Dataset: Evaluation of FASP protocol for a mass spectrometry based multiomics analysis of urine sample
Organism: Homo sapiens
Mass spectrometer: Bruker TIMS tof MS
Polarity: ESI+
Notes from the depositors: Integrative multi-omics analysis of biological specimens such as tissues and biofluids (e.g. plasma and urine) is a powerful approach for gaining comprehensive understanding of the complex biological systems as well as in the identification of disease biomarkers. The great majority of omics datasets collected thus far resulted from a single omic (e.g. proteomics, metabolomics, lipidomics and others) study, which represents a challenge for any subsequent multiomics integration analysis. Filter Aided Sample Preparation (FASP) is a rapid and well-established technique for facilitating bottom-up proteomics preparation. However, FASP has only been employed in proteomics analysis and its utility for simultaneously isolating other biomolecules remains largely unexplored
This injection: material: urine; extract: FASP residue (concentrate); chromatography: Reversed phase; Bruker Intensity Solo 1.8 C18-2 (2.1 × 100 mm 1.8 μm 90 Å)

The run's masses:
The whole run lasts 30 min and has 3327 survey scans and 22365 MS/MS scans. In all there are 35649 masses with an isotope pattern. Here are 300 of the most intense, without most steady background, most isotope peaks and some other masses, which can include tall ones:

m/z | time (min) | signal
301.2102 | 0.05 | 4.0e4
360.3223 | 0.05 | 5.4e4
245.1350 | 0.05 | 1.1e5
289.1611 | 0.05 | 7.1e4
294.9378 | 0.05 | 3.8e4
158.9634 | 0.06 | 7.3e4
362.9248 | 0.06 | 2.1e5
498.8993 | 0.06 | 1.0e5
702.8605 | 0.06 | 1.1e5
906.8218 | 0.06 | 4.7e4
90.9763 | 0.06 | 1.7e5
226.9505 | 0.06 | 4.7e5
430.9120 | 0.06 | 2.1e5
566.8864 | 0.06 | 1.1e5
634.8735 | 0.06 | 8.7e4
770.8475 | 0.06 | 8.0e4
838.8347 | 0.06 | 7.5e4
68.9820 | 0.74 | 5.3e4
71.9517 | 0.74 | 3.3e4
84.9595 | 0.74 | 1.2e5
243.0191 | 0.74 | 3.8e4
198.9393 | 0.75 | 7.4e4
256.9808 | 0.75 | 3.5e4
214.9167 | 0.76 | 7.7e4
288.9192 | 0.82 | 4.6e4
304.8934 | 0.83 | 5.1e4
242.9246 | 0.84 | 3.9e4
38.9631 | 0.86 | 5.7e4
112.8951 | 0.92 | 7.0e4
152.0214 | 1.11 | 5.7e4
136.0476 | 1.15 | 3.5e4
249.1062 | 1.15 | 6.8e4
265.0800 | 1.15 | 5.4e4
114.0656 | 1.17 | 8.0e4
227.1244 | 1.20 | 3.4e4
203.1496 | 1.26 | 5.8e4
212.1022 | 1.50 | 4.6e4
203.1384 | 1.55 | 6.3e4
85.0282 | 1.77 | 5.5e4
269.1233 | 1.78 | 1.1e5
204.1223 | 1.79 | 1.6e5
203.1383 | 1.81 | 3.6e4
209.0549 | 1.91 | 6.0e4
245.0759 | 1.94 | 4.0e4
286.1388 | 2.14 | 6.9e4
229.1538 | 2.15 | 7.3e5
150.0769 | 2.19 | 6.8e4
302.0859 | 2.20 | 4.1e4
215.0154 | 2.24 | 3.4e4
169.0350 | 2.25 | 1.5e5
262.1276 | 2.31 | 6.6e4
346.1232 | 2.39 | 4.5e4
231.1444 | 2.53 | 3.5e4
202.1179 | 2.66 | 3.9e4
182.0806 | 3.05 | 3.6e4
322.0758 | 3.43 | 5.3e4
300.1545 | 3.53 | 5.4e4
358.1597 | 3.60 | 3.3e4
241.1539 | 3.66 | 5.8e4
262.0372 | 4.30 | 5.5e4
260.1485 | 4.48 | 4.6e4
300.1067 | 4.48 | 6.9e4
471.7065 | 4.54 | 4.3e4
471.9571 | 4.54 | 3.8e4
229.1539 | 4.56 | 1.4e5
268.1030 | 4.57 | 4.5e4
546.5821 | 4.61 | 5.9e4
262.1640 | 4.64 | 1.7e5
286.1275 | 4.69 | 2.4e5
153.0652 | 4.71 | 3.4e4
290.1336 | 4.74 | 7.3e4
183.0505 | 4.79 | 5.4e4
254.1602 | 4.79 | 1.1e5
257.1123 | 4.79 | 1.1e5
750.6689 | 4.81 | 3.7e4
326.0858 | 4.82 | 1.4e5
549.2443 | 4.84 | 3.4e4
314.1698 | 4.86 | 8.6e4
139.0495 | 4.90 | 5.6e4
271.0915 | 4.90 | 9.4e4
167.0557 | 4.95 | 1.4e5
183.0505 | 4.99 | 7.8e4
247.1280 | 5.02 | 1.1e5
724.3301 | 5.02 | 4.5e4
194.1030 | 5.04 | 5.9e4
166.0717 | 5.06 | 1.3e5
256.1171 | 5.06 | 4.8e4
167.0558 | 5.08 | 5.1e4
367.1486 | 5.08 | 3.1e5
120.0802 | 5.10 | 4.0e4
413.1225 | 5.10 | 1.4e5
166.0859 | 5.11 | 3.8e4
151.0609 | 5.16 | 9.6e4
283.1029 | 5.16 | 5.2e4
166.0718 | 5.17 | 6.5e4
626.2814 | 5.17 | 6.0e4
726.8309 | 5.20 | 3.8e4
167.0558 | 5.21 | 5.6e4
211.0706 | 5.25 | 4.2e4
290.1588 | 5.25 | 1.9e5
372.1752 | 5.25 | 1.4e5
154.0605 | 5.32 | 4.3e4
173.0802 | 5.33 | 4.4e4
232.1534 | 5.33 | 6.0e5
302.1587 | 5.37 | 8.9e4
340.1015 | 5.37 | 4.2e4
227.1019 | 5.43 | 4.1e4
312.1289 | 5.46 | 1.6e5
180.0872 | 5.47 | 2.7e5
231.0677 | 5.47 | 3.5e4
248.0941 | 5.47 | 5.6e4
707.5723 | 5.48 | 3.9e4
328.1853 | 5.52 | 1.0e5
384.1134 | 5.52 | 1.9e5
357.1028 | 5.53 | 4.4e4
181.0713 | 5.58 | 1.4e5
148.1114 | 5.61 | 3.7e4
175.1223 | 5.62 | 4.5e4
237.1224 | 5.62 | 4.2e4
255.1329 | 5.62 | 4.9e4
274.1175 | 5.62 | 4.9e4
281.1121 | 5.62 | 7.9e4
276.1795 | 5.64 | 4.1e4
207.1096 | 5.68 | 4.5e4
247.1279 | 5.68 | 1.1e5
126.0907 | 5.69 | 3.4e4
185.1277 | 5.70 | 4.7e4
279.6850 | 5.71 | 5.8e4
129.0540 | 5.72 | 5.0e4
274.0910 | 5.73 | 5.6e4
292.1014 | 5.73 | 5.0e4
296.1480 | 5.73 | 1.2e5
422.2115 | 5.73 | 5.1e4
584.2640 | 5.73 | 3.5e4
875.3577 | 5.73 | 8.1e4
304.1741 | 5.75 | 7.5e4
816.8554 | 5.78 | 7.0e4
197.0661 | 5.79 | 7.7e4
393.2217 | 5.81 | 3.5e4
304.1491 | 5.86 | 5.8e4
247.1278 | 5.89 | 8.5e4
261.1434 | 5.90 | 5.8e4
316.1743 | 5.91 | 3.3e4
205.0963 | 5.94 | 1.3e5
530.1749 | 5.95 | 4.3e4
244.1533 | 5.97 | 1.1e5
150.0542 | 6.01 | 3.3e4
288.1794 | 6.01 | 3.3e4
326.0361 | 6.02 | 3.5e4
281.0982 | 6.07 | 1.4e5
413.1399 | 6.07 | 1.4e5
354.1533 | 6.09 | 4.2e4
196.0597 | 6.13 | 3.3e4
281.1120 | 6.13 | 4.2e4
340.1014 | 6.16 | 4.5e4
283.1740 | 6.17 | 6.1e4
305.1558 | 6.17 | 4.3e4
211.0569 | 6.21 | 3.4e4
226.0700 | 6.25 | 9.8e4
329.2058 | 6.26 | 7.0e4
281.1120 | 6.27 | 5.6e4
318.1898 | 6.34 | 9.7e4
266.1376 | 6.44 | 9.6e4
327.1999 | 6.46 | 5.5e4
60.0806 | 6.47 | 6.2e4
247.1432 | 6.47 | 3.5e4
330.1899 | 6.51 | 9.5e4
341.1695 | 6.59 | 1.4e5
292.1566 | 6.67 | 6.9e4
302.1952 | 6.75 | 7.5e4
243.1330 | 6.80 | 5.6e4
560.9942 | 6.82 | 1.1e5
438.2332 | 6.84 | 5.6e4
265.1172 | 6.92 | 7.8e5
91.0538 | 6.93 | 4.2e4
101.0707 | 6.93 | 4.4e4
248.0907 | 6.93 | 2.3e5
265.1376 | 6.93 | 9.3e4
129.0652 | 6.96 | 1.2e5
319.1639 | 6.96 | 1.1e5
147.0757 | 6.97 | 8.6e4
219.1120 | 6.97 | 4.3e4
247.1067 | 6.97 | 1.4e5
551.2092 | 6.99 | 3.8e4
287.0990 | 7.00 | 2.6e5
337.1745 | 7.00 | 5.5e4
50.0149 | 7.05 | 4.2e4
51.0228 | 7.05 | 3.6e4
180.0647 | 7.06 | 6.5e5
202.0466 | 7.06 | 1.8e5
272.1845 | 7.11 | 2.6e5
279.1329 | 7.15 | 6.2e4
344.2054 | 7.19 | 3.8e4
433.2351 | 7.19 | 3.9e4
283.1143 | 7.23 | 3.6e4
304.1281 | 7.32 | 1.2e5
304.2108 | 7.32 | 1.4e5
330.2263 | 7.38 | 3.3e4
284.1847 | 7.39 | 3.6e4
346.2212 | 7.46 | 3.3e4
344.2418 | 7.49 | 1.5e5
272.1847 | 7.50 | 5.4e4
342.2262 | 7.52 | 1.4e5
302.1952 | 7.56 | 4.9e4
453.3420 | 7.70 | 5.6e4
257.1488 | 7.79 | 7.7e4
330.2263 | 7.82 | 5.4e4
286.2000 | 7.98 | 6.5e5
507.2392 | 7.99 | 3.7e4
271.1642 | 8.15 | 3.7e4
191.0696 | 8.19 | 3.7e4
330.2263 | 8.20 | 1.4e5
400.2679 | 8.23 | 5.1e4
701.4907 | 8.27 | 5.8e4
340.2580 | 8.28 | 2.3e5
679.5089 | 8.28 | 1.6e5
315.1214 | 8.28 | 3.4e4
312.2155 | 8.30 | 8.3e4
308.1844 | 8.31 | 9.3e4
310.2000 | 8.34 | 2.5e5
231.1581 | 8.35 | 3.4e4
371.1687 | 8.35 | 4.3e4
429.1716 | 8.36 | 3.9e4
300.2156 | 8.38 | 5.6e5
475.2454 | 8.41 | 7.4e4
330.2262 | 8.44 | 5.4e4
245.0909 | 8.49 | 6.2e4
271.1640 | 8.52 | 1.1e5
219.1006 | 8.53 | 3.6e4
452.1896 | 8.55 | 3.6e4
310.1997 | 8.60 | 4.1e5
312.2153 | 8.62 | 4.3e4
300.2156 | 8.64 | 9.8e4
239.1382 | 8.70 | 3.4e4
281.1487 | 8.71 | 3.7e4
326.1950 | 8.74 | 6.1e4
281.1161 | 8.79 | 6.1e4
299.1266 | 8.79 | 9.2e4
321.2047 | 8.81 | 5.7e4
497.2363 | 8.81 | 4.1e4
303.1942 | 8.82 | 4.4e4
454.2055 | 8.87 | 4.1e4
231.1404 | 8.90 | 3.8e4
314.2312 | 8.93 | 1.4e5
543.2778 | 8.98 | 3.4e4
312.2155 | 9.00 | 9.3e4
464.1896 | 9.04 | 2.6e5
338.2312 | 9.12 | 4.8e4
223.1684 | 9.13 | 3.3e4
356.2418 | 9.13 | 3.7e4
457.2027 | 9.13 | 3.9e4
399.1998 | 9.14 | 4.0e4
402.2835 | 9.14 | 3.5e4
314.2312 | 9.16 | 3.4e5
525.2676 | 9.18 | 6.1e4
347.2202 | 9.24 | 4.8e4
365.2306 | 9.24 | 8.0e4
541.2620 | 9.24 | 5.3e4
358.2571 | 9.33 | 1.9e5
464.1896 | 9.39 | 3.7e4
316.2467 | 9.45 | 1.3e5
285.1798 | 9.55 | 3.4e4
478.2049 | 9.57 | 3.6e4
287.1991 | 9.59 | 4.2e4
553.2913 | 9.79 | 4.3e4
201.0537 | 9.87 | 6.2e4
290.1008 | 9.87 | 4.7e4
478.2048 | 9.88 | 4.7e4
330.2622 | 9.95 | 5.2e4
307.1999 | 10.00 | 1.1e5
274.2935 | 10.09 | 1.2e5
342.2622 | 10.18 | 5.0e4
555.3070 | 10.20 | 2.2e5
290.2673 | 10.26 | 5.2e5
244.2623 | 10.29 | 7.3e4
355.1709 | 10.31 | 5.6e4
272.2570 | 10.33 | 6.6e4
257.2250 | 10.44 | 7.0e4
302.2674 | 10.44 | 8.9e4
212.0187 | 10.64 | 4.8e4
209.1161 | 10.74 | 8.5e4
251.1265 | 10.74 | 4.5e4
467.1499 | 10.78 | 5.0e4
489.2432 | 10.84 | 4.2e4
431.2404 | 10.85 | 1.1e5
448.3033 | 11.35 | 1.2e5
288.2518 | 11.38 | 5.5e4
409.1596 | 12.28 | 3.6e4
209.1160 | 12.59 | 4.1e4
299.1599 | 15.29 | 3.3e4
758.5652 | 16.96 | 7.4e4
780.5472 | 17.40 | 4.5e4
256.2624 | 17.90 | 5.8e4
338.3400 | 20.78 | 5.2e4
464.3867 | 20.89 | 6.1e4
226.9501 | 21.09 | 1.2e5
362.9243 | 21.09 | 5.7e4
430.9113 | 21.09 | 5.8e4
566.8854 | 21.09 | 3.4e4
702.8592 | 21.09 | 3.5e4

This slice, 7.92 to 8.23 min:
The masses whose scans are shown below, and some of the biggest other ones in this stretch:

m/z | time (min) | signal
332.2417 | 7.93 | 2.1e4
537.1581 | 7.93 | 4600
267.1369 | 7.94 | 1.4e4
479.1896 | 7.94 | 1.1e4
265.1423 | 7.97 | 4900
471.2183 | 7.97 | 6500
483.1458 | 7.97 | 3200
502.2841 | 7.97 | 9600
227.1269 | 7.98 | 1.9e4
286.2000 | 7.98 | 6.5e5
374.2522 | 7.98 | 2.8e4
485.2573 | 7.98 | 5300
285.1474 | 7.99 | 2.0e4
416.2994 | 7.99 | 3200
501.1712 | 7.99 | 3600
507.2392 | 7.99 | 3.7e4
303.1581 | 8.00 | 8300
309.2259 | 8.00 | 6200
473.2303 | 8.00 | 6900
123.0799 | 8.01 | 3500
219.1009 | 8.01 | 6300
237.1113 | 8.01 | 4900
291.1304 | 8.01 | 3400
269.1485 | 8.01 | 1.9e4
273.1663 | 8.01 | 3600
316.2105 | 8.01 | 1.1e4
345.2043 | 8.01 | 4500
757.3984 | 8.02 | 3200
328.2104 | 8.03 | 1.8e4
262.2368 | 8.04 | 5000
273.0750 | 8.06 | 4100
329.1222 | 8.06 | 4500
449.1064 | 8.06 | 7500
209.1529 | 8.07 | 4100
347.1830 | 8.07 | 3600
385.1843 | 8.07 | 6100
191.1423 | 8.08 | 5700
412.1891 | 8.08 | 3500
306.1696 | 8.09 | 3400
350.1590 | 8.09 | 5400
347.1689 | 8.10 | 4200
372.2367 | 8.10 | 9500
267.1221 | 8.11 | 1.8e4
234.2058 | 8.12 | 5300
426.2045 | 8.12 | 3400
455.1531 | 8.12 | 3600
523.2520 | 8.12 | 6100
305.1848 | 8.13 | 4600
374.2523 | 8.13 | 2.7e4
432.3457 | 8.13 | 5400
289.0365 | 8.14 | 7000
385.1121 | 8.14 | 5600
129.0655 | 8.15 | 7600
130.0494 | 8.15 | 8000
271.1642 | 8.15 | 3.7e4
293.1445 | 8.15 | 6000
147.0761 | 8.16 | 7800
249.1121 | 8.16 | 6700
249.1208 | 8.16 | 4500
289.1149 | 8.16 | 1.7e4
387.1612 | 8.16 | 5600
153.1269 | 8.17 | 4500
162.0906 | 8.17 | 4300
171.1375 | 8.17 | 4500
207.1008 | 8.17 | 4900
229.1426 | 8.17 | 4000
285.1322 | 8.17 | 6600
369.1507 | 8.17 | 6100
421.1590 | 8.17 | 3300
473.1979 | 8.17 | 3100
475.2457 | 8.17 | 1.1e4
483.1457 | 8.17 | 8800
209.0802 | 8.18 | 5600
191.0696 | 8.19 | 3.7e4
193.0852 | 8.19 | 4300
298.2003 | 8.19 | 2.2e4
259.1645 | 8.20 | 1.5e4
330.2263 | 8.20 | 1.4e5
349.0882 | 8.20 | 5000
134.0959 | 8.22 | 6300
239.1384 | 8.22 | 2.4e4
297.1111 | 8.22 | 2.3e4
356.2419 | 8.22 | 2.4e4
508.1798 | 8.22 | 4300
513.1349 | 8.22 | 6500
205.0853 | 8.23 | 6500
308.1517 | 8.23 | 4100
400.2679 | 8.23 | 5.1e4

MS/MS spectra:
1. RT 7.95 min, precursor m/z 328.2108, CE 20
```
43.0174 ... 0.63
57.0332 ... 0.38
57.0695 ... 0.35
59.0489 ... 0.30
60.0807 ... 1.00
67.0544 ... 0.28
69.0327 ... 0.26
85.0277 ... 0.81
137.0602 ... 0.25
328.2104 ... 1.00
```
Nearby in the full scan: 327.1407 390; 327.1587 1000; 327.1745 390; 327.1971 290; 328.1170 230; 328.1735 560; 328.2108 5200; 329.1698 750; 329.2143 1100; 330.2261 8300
CAR 10:2;O, C17H29NO5, [M+H]+; acylcarnitine by its class-specific fragments. The places of the oxygens and of any double bond are not determined.
Peaks: m/z 43.0174 C2H3O+ | m/z 57.0332 C3H5O+ | m/z 57.0695 C4H9+ | m/z 59.0489 C3H7O+ | m/z 60.0807 C3H10N+ | m/z 67.0544 C5H7+ | m/z 69.0327 C4H5O+ | m/z 85.0277 C4H5O2+ | m/z 328.2104 precursor

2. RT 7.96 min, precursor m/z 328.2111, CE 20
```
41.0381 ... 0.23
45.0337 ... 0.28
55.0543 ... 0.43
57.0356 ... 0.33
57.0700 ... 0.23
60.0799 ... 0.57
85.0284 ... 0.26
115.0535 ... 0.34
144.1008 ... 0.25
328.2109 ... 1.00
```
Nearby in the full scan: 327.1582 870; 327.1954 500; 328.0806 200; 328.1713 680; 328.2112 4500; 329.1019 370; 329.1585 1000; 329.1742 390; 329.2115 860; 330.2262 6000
acylcarnitine; CAR 10:2;O; C17H29NO5; [M+H]+. Only the carbons, unsaturation and extra oxygens of the chain are known.
Peaks: m/z 41.0381 C3H5+ | m/z 45.0337 C2H5O+ | m/z 55.0543 C4H7+ | m/z 57.0700 C4H9+ | m/z 60.0799 C3H10N+ | m/z 85.0284 C4H5O2+ | m/z 115.0535 C9H7+ | m/z 144.1008 C7H14NO2+ (loss of C10H16O3) | m/z 328.2109 precursor

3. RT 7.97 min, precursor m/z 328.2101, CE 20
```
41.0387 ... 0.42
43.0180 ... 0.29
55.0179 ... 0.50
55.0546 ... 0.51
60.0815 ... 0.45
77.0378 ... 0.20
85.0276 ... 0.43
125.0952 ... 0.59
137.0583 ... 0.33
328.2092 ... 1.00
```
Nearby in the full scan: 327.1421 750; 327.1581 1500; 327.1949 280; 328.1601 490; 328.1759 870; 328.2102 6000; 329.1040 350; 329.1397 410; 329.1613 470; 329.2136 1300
acylcarnitine; CAR 10:2;O; C17H29NO5; [M+H]+. The places of the oxygens and of any double bond are not determined.
Peaks: m/z 41.0387 C3H5+ | m/z 43.0180 C2H3O+ | m/z 55.0179 C3H3O+ | m/z 55.0546 C4H7+ | m/z 60.0815 C3H10N+ | m/z 77.0378 C6H5+ | m/z 85.0276 C4H5O2+ | m/z 125.0952 C8H13O+ | m/z 137.0583 C8H9O2+ (loss of C9H21NO3) | m/z 328.2092 precursor

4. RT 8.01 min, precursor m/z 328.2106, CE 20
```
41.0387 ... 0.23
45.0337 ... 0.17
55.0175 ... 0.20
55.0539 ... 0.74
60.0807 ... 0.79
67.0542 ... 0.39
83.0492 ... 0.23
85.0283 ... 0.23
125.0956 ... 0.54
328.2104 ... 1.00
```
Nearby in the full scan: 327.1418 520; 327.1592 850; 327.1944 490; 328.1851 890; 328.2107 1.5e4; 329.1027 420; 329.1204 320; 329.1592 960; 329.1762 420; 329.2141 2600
Best ion formula, uncertain: C17H30NO5+. Estimated probability 0.57.
Peaks: m/z 41.0387 C3H5+ | m/z 45.0337 C2H5O+ | m/z 55.0175 C3H3O+ | m/z 55.0539 C4H7+ | m/z 60.0807 C3H10N+ | m/z 67.0542 C5H7+ | m/z 83.0492 C5H7O+ | m/z 85.0283 C4H5O2+ | m/z 125.0956 C8H13O+ | m/z 328.2104 precursor

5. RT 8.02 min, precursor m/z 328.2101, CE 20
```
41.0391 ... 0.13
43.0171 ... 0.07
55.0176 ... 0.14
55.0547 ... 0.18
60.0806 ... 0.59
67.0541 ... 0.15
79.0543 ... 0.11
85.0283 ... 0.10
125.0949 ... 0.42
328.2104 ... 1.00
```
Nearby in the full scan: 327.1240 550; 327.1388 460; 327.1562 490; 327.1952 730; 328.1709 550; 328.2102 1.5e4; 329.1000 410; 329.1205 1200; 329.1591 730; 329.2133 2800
Composition C17H30NO5+; not identified further. Estimated probability 0.99.
Peaks: m/z 41.0391 C3H5+ | m/z 43.0171 C2H3O+ | m/z 55.0176 C3H3O+ | m/z 55.0547 C4H7+ | m/z 60.0806 C3H10N+ | m/z 67.0541 C5H7+ | m/z 79.0543 C6H7+ | m/z 85.0283 C4H5O2+ | m/z 125.0949 C8H13O+ | m/z 328.2104 precursor

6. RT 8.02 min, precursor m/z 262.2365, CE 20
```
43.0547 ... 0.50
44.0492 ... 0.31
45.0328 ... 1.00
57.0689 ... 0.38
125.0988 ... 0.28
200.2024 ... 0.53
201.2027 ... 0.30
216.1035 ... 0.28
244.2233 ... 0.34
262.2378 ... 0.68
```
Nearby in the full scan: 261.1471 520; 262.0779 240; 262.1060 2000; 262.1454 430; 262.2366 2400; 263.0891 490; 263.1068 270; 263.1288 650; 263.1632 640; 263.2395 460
Best ion formula, uncertain: C14H32NO3+. Some main peaks are unassigned, so the spectrum may be mixed. The spectrum may be mixed.

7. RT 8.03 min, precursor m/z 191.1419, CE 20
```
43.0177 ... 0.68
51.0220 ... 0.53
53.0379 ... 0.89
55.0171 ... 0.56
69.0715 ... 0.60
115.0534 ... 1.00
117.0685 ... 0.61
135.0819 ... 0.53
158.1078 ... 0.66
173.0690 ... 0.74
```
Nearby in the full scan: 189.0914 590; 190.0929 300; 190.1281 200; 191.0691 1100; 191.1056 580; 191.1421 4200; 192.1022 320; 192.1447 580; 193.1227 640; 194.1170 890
Best ion formula, uncertain: C13H19O+. Possibly formed in the source. Estimated probability 0.86.
Peaks: m/z 43.0177 C2H3O+ (loss of C11H16) | m/z 51.0220 C4H3+ (loss of C9H16O) | m/z 53.0379 C4H5+ (loss of C9H14O) | m/z 55.0171 C3H3O+ (loss of C10H16) | m/z 117.0685 C9H9+ (loss of C4H10O) | m/z 158.1078 C12H14+•

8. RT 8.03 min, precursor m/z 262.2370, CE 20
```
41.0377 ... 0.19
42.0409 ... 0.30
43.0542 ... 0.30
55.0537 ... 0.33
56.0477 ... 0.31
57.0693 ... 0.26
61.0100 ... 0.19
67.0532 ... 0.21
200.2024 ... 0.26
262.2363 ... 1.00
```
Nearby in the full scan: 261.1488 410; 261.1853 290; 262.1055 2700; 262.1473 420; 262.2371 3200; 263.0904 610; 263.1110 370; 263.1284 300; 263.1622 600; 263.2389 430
Best ion formula, uncertain: C14H32NO3+. A better scan would help confirm this. The spectrum may be mixed.

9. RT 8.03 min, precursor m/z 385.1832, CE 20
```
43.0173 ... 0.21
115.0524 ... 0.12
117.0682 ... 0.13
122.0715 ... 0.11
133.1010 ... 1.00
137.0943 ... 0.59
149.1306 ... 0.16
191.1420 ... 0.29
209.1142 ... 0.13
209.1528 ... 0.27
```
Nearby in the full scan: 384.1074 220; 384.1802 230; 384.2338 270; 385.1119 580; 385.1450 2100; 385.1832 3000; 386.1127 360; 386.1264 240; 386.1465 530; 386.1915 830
Best ion formula, uncertain: C19H29O8+. Estimated probability 0.54. The spectrum may be mixed.
Peaks: m/z 43.0173 C2H3O+ | m/z 122.0715 C8H10O+• | m/z 133.1010 C10H13+ | m/z 191.1420 C13H19O+ (loss of C6H10O7) | m/z 209.1528 C13H21O2+ (loss of C6H8O6)

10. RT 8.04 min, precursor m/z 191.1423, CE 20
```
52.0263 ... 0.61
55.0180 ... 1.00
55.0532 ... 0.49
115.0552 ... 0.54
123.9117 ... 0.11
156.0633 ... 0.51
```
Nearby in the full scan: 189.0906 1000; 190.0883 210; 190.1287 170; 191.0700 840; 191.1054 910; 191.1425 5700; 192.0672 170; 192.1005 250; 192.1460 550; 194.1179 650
Best ion formula, uncertain: C13H19O+. Possibly formed in the source.

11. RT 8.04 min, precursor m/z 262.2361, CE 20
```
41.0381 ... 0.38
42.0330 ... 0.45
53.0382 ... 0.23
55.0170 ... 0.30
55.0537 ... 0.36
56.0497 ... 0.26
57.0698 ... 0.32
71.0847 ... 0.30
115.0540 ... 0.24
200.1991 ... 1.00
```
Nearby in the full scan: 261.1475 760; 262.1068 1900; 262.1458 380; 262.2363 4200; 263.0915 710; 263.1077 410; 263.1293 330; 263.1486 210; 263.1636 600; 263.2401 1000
Best ion formula, uncertain: C14H32NO3+. Estimated probability 0.66.
Peaks: m/z 41.0381 C3H5+ | m/z 42.0330 C2H4N+ | m/z 53.0382 C4H5+ | m/z 55.0170 C3H3O+ | m/z 55.0537 C4H7+ | m/z 56.0497 C3H6N+ | m/z 57.0698 C4H9+ | m/z 71.0847 C5H11+ (loss of C9H21NO3) | m/z 200.1991 C12H26NO+ (loss of C2H6O2)
Possible structures for C14H28O3 [M+NH4]+ (probability): hydroxytetradecanoate, CCCCCCCCCCCC(O)CC(=O)O (0.06) | 2-hydroxymyristate, CCCCCCCCCCCCC(O)C(=O)O (0.04) | not listed (0.90)

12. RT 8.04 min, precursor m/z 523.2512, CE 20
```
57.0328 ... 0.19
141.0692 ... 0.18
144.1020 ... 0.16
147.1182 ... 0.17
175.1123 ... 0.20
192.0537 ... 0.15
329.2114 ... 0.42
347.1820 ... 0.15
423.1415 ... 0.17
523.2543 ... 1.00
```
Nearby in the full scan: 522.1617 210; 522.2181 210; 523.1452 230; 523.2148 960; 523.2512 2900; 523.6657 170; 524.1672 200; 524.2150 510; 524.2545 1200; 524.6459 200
Low-mass fragments fit 141.0692 C11H9+, 57.0328 C3H5O+.

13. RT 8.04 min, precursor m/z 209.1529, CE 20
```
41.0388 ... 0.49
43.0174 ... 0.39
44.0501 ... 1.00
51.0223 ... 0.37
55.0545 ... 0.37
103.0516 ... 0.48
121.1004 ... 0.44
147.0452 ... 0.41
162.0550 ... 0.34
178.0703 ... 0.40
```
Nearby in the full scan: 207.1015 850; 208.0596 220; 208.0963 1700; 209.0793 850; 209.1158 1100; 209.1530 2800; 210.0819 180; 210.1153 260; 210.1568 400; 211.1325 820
Best ion formula, uncertain: C13H21O2+. Possibly formed in the source.

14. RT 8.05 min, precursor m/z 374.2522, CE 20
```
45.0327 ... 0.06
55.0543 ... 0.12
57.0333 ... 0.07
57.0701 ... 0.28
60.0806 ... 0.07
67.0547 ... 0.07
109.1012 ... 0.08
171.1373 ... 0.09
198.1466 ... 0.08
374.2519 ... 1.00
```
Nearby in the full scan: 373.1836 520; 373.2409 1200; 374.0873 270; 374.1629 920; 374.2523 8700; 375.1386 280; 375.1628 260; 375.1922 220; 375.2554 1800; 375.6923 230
Best ion formula, uncertain: C19H36NO6+. Estimated probability 0.57.
Peaks: m/z 45.0327 C2H5O+ | m/z 55.0543 C4H7+ | m/z 57.0333 C3H5O+ | m/z 57.0701 C4H9+ | m/z 60.0806 C3H10N+ | m/z 67.0547 C5H7+ | m/z 109.1012 C8H13+ | m/z 171.1373 C10H19O2+ | m/z 374.2519 precursor

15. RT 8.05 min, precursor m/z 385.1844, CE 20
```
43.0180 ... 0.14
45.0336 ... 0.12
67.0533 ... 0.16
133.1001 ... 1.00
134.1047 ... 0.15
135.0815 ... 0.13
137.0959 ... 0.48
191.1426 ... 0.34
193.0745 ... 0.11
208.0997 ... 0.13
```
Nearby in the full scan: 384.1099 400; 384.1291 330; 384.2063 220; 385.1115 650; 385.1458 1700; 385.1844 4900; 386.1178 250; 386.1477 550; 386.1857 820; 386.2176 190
Best ion formula, uncertain: C19H29O8+. Estimated probability 0.70.
Peaks: m/z 43.0180 C2H3O+ | m/z 45.0336 C2H5O+ | m/z 67.0533 C5H7+ | m/z 133.1001 C10H13+ | m/z 137.0959 C9H13O+ | m/z 191.1426 C13H19O+ (loss of C6H10O7)

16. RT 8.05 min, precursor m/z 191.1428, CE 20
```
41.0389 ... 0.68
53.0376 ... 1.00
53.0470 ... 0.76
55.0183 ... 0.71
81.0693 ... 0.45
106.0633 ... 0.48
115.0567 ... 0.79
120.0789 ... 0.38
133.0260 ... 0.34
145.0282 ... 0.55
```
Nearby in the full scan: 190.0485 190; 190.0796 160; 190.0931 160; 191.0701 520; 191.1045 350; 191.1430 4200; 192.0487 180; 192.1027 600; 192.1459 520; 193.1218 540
Low-mass fragments fit 81.0693 C6H9+, 41.0389 C3H5+.

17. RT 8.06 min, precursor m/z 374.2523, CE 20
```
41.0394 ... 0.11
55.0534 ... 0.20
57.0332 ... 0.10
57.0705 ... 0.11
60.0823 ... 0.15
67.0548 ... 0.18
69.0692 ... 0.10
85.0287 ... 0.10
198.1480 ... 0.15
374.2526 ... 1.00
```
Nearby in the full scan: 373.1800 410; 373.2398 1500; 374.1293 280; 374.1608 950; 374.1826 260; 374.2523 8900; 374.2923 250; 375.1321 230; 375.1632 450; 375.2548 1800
Best ion formula, uncertain: C19H36NO6+. A better scan would help confirm this. Estimated probability 0.78.
Peaks: m/z 41.0394 C3H5+ | m/z 55.0534 C4H7+ | m/z 57.0332 C3H5O+ | m/z 57.0705 C4H9+ | m/z 67.0548 C5H7+ | m/z 69.0692 C5H9+ | m/z 85.0287 C4H5O2+ | m/z 198.1480 C11H20NO2+ (loss of C8H16O4) | m/z 374.2526 precursor

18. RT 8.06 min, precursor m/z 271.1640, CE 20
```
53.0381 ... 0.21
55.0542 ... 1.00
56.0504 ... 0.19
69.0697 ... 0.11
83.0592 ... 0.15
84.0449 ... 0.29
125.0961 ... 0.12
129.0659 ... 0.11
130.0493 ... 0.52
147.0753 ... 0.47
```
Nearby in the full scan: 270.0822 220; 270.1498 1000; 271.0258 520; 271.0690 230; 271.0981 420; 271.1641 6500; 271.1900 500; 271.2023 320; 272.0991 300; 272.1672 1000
Tentatively the lipid FA 8:1 amide of glutamine (C13H22N2O4, [M+H]+). Estimated probability 0.51.
Peaks: m/z 53.0381 C4H5+ | m/z 55.0542 C4H7+ | m/z 69.0697 C5H9+ | m/z 83.0592 C4H7N2+ (loss of C9H16O4) | m/z 84.0449 C4H6NO+ (loss of C9H17NO3) | m/z 125.0961 C8H13O+ (loss of C5H10N2O3) | m/z 129.0659 C5H9N2O2+ (loss of C8H14O2) | m/z 130.0493 C5H8NO3+ (loss of C8H15NO) | m/z 147.0753 C5H11N2O3+ (loss of C8H12O)

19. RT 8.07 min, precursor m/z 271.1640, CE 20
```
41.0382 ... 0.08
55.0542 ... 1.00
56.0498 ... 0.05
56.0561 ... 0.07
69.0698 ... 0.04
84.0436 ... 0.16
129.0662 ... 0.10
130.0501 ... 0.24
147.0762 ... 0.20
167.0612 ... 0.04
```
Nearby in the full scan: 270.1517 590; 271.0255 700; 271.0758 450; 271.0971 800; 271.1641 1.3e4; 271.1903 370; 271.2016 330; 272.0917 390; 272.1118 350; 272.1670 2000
Tentatively the lipid FA 8:1 amide of glutamine (C13H22N2O4, [M+H]+). Estimated probability 0.52.
Peaks: m/z 41.0382 C3H5+ | m/z 55.0542 C4H7+ | m/z 56.0498 C3H6N+ | m/z 69.0698 C5H9+ | m/z 84.0436 C4H6NO+ (loss of C9H17NO3) | m/z 129.0662 C5H9N2O2+ (loss of C8H14O2) | m/z 130.0501 C5H8NO3+ (loss of C8H15NO) | m/z 147.0762 C5H11N2O3+ (loss of C8H12O)

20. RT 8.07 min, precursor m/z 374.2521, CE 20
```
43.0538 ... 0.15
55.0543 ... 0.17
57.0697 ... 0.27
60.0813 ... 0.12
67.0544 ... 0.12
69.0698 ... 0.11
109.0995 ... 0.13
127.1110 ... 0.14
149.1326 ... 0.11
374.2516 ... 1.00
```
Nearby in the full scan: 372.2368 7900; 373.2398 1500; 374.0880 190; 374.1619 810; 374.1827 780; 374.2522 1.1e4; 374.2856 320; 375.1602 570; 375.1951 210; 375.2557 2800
Best ion formula, uncertain: C19H36NO6+. A better scan would help confirm this. Estimated probability 0.78.
Peaks: m/z 43.0538 C3H7+ | m/z 55.0543 C4H7+ | m/z 57.0697 C4H9+ | m/z 60.0813 C3H10N+ | m/z 67.0544 C5H7+ | m/z 69.0698 C5H9+ | m/z 127.1110 C8H15O+ | m/z 149.1326 C11H17+ | m/z 374.2516 precursor

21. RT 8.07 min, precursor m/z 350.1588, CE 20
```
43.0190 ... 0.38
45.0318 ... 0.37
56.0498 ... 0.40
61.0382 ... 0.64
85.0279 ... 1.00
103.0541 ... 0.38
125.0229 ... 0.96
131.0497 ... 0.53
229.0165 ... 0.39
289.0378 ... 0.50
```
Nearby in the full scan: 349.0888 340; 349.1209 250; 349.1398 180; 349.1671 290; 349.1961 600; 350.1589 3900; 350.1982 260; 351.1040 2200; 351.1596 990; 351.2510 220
Best ion formula, uncertain: C18H24NO6+. A better scan would help confirm this.

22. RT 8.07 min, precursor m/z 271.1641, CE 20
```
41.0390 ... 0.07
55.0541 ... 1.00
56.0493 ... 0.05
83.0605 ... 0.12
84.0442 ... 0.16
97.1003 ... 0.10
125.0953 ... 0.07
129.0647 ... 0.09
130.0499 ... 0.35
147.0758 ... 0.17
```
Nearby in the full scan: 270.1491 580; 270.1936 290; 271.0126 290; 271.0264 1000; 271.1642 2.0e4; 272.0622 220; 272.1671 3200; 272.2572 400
Tentatively the lipid FA 8:1 amide of glutamine (C13H22N2O4, [M+H]+). Estimated probability 0.54.
Peaks: m/z 41.0390 C3H5+ | m/z 55.0541 C4H7+ | m/z 56.0493 C3H6N+ | m/z 83.0605 C4H7N2+ (loss of C9H16O4) | m/z 84.0442 C4H6NO+ (loss of C9H17NO3) | m/z 97.1003 C7H13+ (loss of C6H10N2O4) | m/z 125.0953 C8H13O+ (loss of C5H10N2O3) | m/z 129.0647 C5H9N2O2+ (loss of C8H14O2) | m/z 130.0499 C5H8NO3+ (loss of C8H15NO) | m/z 147.0758 C5H11N2O3+ (loss of C8H12O)

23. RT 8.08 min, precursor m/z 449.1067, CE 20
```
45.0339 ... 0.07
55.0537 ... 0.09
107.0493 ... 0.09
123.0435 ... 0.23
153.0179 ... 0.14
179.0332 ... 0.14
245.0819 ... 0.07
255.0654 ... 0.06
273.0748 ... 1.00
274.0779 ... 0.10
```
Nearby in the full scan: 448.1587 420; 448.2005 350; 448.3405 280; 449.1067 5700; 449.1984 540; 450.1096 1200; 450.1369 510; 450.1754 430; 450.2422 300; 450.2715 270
Composition C21H21O11+; not identified further. Estimated probability 0.94.
Peaks: m/z 45.0339 C2H5O+ | m/z 55.0537 C4H7+ | m/z 107.0493 C7H7O+ | m/z 123.0435 C7H7O2+ | m/z 153.0179 C7H5O4+ | m/z 179.0332 C9H7O4+ | m/z 273.0748 C15H13O5+ (loss of C6H8O6)

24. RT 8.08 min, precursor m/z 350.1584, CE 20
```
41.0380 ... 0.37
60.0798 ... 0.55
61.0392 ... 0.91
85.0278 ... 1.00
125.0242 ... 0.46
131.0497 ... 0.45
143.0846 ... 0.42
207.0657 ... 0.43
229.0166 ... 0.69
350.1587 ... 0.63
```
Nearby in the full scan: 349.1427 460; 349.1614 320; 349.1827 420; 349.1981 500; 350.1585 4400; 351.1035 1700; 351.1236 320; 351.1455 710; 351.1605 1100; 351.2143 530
Low-mass fragments fit 143.0846 C11H11+, 85.0278 C4H5O2+, 41.0380 C3H5+.

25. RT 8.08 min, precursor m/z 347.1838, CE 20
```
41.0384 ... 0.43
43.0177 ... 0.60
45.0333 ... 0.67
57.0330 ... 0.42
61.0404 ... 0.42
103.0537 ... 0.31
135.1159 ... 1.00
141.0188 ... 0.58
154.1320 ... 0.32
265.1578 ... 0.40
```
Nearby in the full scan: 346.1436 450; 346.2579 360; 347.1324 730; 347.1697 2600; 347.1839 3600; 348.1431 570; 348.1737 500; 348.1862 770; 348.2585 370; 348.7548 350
Best ion formula, uncertain: C20H27O5+. Estimated probability 0.89. The spectrum may be mixed.
Peaks: m/z 41.0384 C3H5+ | m/z 43.0177 C2H3O+ | m/z 45.0333 C2H5O+ | m/z 57.0330 C3H5O+ | m/z 103.0537 C8H7+ | m/z 135.1159 C10H15+ | m/z 265.1578 C19H21O+

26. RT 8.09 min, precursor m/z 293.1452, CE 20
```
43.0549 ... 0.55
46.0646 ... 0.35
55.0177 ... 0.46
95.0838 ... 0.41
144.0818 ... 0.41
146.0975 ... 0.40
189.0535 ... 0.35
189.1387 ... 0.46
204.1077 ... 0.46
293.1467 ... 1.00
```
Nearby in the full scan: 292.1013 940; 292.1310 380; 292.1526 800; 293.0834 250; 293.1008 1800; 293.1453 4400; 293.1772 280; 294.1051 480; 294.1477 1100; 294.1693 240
Composition C13H22N2NaO4+; not identified further. This ion alone may not settle the call.

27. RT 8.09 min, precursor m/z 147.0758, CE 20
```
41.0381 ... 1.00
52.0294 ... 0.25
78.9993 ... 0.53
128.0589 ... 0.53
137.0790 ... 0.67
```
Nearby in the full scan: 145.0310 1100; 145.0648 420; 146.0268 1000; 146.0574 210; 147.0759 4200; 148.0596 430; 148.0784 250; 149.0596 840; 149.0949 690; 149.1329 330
Composition C5H11N2O3+; not identified further. Possibly formed in the source.

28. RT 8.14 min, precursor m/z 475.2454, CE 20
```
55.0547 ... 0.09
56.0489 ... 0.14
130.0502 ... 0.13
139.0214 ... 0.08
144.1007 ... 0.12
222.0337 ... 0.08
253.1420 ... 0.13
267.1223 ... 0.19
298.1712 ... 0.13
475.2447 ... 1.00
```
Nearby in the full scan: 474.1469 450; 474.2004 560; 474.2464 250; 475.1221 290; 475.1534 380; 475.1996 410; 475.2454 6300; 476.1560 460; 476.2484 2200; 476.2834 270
Low-mass fragments fit 56.0489 C3H6N+.

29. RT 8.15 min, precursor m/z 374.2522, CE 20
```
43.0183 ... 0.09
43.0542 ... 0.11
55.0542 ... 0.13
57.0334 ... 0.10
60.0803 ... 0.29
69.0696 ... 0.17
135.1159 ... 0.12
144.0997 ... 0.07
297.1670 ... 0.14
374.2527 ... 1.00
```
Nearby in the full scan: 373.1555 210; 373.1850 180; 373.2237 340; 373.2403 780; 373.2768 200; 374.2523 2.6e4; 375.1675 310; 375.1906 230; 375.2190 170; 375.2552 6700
Best ion formula, uncertain: C19H36NO6+. Estimated probability 0.54.
Peaks: m/z 43.0183 C2H3O+ | m/z 43.0542 C3H7+ | m/z 55.0542 C4H7+ | m/z 57.0334 C3H5O+ | m/z 60.0803 C3H10N+ | m/z 69.0696 C5H9+ | m/z 135.1159 C10H15+ | m/z 374.2527 precursor
Possible structures for C19H35NO6 [M+H]+ (probability): Dodecanedioylcarnitine, C[N+](C)(C)C(CCC(=O)[O-])OC(=O)CCCCCCCCCCC(=O)O (0.13) | not listed (0.87)

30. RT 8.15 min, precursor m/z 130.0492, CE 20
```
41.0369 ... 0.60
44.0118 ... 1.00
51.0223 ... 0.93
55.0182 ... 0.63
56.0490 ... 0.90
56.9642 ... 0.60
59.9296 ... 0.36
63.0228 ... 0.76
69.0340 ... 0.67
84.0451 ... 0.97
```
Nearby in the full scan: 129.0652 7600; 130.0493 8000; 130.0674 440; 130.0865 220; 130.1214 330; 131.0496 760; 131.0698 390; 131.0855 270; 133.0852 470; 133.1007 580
Composition C5H8NO3+; not identified further.

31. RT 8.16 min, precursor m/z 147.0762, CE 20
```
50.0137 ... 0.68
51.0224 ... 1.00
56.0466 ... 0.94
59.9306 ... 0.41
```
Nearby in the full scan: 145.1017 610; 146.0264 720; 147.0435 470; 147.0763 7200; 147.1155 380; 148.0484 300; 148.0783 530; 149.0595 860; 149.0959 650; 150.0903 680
Composition C5H11N2O3+; not identified further. A better scan would help confirm this.

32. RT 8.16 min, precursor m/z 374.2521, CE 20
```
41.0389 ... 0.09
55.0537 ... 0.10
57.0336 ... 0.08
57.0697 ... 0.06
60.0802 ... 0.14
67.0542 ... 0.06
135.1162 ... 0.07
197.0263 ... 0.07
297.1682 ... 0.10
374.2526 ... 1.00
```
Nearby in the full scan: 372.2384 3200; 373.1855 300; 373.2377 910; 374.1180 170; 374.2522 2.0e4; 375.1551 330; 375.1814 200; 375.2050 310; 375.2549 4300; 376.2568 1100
Best ion formula, uncertain: C19H36NO6+. Estimated probability 0.57.
Peaks: m/z 41.0389 C3H5+ | m/z 55.0537 C4H7+ | m/z 57.0336 C3H5O+ | m/z 57.0697 C4H9+ | m/z 60.0802 C3H10N+ | m/z 67.0542 C5H7+ | m/z 135.1162 C10H15+ | m/z 297.1682 C16H25O5+ | m/z 374.2526 precursor

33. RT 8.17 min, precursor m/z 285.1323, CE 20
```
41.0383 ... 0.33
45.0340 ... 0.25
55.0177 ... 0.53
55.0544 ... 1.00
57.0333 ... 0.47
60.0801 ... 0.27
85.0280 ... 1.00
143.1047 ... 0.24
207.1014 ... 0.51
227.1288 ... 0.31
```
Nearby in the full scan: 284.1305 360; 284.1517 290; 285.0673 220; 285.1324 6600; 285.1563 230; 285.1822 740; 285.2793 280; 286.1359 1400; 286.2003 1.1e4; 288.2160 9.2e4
Best ion formula, uncertain: C14H21O6+. Estimated probability 0.60.
Peaks: m/z 41.0383 C3H5+ | m/z 45.0340 C2H5O+ | m/z 55.0177 C3H3O+ | m/z 55.0544 C4H7+ | m/z 57.0333 C3H5O+ | m/z 85.0280 C4H5O2+ | m/z 207.1014 C12H15O3+ (loss of C2H6O3)

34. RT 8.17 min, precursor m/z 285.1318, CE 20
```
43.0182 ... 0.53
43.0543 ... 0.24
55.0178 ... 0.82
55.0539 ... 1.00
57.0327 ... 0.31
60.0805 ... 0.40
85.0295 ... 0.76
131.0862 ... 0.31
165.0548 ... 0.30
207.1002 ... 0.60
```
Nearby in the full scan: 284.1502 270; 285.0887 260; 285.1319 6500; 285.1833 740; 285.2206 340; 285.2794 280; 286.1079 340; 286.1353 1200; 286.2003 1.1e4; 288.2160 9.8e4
Best ion formula, uncertain: C14H21O6+. Estimated probability 0.59.
Peaks: m/z 43.0182 C2H3O+ | m/z 43.0543 C3H7+ | m/z 55.0178 C3H3O+ | m/z 55.0539 C4H7+ | m/z 57.0327 C3H5O+ | m/z 165.0548 C9H9O3+ (loss of C5H12O3) | m/z 207.1002 C12H15O3+ (loss of C2H6O3)

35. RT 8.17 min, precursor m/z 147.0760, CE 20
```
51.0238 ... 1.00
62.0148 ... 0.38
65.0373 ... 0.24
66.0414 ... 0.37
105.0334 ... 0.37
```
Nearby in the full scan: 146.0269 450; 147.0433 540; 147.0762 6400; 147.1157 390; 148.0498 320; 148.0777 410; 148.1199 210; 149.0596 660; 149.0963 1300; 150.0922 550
Composition C5H11N2O3+; not identified further. A better scan would help confirm this.

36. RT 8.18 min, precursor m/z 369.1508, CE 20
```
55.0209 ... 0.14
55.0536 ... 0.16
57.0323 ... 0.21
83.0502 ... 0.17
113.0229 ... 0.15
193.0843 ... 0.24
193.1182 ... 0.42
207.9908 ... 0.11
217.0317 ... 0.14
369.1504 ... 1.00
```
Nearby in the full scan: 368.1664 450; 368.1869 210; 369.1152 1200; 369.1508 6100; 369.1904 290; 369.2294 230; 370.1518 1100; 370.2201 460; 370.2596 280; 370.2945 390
Best ion formula, uncertain: C16H26NaO8+.

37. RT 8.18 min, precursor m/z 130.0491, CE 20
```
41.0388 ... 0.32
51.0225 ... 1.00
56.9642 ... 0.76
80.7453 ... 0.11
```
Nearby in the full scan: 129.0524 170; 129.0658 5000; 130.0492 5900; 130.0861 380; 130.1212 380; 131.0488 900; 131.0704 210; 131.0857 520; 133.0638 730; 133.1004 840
Composition C5H8NO3+; not identified further. Estimated probability 0.98.
Peaks: m/z 41.0388 C3H5+ (loss of C2H3NO3) | m/z 51.0225 C4H3+ (loss of CH5NO3)

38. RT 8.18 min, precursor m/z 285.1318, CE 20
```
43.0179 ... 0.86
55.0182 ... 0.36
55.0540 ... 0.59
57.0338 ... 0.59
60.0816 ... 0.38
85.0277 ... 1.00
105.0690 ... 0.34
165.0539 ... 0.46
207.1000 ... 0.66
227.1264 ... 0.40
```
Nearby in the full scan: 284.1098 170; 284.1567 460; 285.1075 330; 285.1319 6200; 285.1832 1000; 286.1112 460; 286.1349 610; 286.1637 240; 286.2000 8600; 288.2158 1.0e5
Best ion formula, uncertain: C14H21O6+. Estimated probability 0.78.
Peaks: m/z 43.0179 C2H3O+ | m/z 55.0182 C3H3O+ | m/z 55.0540 C4H7+ | m/z 57.0338 C3H5O+ | m/z 85.0277 C4H5O2+ | m/z 105.0690 C8H9+ (loss of C6H12O6) | m/z 165.0539 C9H9O3+ (loss of C5H12O3) | m/z 207.1000 C12H15O3+ (loss of C2H6O3) | m/z 227.1264 C12H19O4+ (loss of C2H2O2)

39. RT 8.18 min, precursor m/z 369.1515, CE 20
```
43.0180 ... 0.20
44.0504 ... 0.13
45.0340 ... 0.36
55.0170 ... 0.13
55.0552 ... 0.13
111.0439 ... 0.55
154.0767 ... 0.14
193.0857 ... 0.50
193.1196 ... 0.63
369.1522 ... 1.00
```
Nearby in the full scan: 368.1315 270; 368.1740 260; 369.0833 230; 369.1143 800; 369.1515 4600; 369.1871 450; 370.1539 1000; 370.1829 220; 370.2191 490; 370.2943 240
Neutral losses: C6H8O6 to 193.1196. Low-mass fragments fit 111.0439 C6H7O2+, 55.0170 C3H3O+, 45.0340 C2H5O+, 43.0180 C2H3O+.

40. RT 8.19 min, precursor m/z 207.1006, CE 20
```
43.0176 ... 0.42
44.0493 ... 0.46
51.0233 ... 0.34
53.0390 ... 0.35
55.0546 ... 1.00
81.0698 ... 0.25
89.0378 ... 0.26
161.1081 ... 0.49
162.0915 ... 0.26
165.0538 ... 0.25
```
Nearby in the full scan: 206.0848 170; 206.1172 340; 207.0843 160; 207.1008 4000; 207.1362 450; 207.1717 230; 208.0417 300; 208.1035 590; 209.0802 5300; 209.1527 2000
Best ion formula, uncertain: C12H15O3+. Estimated probability 0.89.
Peaks: m/z 43.0176 C2H3O+ (loss of C10H12O2) | m/z 51.0233 C4H3+ (loss of C8H12O3) | m/z 53.0390 C4H5+ (loss of C8H10O3) | m/z 55.0546 C4H7+ (loss of C8H8O3) | m/z 81.0698 C6H9+ (loss of C6H6O3) | m/z 89.0378 C7H5+ (loss of C5H10O3) | m/z 165.0538 C9H9O3+ (loss of C3H6)

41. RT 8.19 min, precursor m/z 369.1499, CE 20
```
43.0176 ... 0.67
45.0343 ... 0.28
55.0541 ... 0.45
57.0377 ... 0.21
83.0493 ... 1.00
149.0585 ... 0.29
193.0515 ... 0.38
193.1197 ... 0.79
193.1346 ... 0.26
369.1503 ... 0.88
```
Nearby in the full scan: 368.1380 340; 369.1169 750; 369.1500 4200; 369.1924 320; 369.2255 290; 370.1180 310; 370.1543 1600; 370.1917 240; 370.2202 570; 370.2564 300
Neutral losses: C6H8O6 to 193.1197. Low-mass fragments fit 83.0493 C5H7O+, 55.0541 C4H7+, 43.0176 C2H3O+.

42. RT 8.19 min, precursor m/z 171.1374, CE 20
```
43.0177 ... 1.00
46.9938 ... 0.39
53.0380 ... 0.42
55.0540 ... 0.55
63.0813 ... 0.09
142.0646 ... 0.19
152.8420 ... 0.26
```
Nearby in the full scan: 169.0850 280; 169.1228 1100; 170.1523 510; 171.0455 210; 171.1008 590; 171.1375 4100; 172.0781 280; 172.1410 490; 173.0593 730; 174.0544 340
Composition C10H19O2+; not identified further. Estimated probability 0.99.
Peaks: m/z 43.0177 C2H3O+ (loss of C8H16O) | m/z 53.0380 C4H5+ (loss of C6H14O2) | m/z 55.0540 C4H7+ (loss of C6H12O2)

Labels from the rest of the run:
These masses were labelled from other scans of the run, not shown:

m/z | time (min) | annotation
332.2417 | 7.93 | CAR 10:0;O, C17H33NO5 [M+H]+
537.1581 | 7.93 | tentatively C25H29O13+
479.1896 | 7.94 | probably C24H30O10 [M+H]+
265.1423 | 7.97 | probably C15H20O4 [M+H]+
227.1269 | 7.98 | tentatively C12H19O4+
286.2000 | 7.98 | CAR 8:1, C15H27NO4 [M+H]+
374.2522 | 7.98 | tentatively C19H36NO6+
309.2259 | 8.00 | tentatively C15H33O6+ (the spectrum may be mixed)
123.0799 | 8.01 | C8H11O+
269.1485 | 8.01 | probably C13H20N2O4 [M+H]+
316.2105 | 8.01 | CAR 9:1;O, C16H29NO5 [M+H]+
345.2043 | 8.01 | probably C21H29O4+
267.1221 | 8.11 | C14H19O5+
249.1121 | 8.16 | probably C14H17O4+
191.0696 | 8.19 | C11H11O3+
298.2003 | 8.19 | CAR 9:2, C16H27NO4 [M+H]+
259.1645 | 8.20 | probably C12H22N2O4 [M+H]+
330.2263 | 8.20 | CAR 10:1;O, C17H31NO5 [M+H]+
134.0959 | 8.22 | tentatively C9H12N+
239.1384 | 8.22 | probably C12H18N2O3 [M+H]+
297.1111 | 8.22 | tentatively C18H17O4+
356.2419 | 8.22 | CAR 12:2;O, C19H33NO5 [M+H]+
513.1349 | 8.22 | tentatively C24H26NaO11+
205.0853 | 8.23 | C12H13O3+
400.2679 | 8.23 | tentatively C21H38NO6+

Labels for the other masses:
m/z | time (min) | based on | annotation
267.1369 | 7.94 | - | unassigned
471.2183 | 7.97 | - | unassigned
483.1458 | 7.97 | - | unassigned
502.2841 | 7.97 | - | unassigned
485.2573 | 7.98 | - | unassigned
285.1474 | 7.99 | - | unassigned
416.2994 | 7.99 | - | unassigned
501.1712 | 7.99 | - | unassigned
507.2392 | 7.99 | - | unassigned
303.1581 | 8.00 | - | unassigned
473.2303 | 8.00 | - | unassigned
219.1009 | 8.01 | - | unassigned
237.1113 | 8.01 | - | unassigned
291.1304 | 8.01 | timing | probably [M+Na]+ of the molecule that gives 269.1485 (C13H20N2O4)
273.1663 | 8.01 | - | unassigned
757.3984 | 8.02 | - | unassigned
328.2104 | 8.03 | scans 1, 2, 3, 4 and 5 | CAR 10:2;O, C17H29NO5 [M+H]+
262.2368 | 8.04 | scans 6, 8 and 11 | tentatively C14H32NO3+ (the spectrum may be mixed)
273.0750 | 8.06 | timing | probably an in-source fragment of the molecule that gives 449.1064 (C21H21O11+)
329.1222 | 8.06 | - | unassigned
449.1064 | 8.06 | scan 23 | C21H21O11+
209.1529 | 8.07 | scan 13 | tentatively C13H21O2+
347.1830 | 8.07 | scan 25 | tentatively C20H27O5+ (the spectrum may be mixed)
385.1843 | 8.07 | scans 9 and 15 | tentatively C19H29O8+ (the spectrum may be mixed)
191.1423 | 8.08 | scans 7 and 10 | tentatively C13H19O+
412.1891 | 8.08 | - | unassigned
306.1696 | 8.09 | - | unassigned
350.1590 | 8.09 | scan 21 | tentatively C18H24NO6+
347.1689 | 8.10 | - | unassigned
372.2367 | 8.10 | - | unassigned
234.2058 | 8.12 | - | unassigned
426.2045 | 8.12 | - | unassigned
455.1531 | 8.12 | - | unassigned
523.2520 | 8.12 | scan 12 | unassigned
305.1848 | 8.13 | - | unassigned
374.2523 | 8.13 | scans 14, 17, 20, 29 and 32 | tentatively C19H36NO6+
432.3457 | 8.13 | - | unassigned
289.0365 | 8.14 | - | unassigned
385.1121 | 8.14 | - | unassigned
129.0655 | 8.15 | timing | probably an in-source fragment of the molecule that gives 271.1642 (tentatively FA 8:1 amide of glutamine)
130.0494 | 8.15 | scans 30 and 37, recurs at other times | probably C5H8NO3+ (perhaps background, or a peak's tail)
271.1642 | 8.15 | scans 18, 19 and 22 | tentatively FA 8:1 amide of glutamine, C13H22N2O4 [M+H]+
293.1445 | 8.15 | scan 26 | probably C13H22N2NaO4+
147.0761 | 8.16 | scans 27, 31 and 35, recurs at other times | probably C5H11N2O3+ (perhaps background, or a peak's tail)
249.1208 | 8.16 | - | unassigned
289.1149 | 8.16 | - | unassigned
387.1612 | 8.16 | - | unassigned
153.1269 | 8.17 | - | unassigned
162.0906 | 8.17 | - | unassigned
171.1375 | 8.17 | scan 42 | C10H19O2+
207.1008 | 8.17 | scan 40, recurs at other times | tentatively C12H15O3+ (perhaps background, or a peak's tail)
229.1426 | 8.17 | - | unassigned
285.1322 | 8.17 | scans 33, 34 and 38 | tentatively C14H21O6+
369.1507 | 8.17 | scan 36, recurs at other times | tentatively C16H26NaO8+ (perhaps background, or a peak's tail)
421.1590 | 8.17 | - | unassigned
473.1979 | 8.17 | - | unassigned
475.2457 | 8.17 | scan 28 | unassigned
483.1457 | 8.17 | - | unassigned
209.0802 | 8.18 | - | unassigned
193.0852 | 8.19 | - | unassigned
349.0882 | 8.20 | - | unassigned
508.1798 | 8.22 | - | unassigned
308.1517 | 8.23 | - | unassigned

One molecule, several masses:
- At 8.01 min, 2 masses probably come from one molecule, C13H20N2O4: 269.1485 [M+H]+ and 291.1304 [M+Na]+.
- At 8.15 min, 2 masses probably come from one molecule, tentatively FA 8:1 amide of glutamine (C13H22N2O4): 271.1642 [M+H]+ and 129.0655 fragment.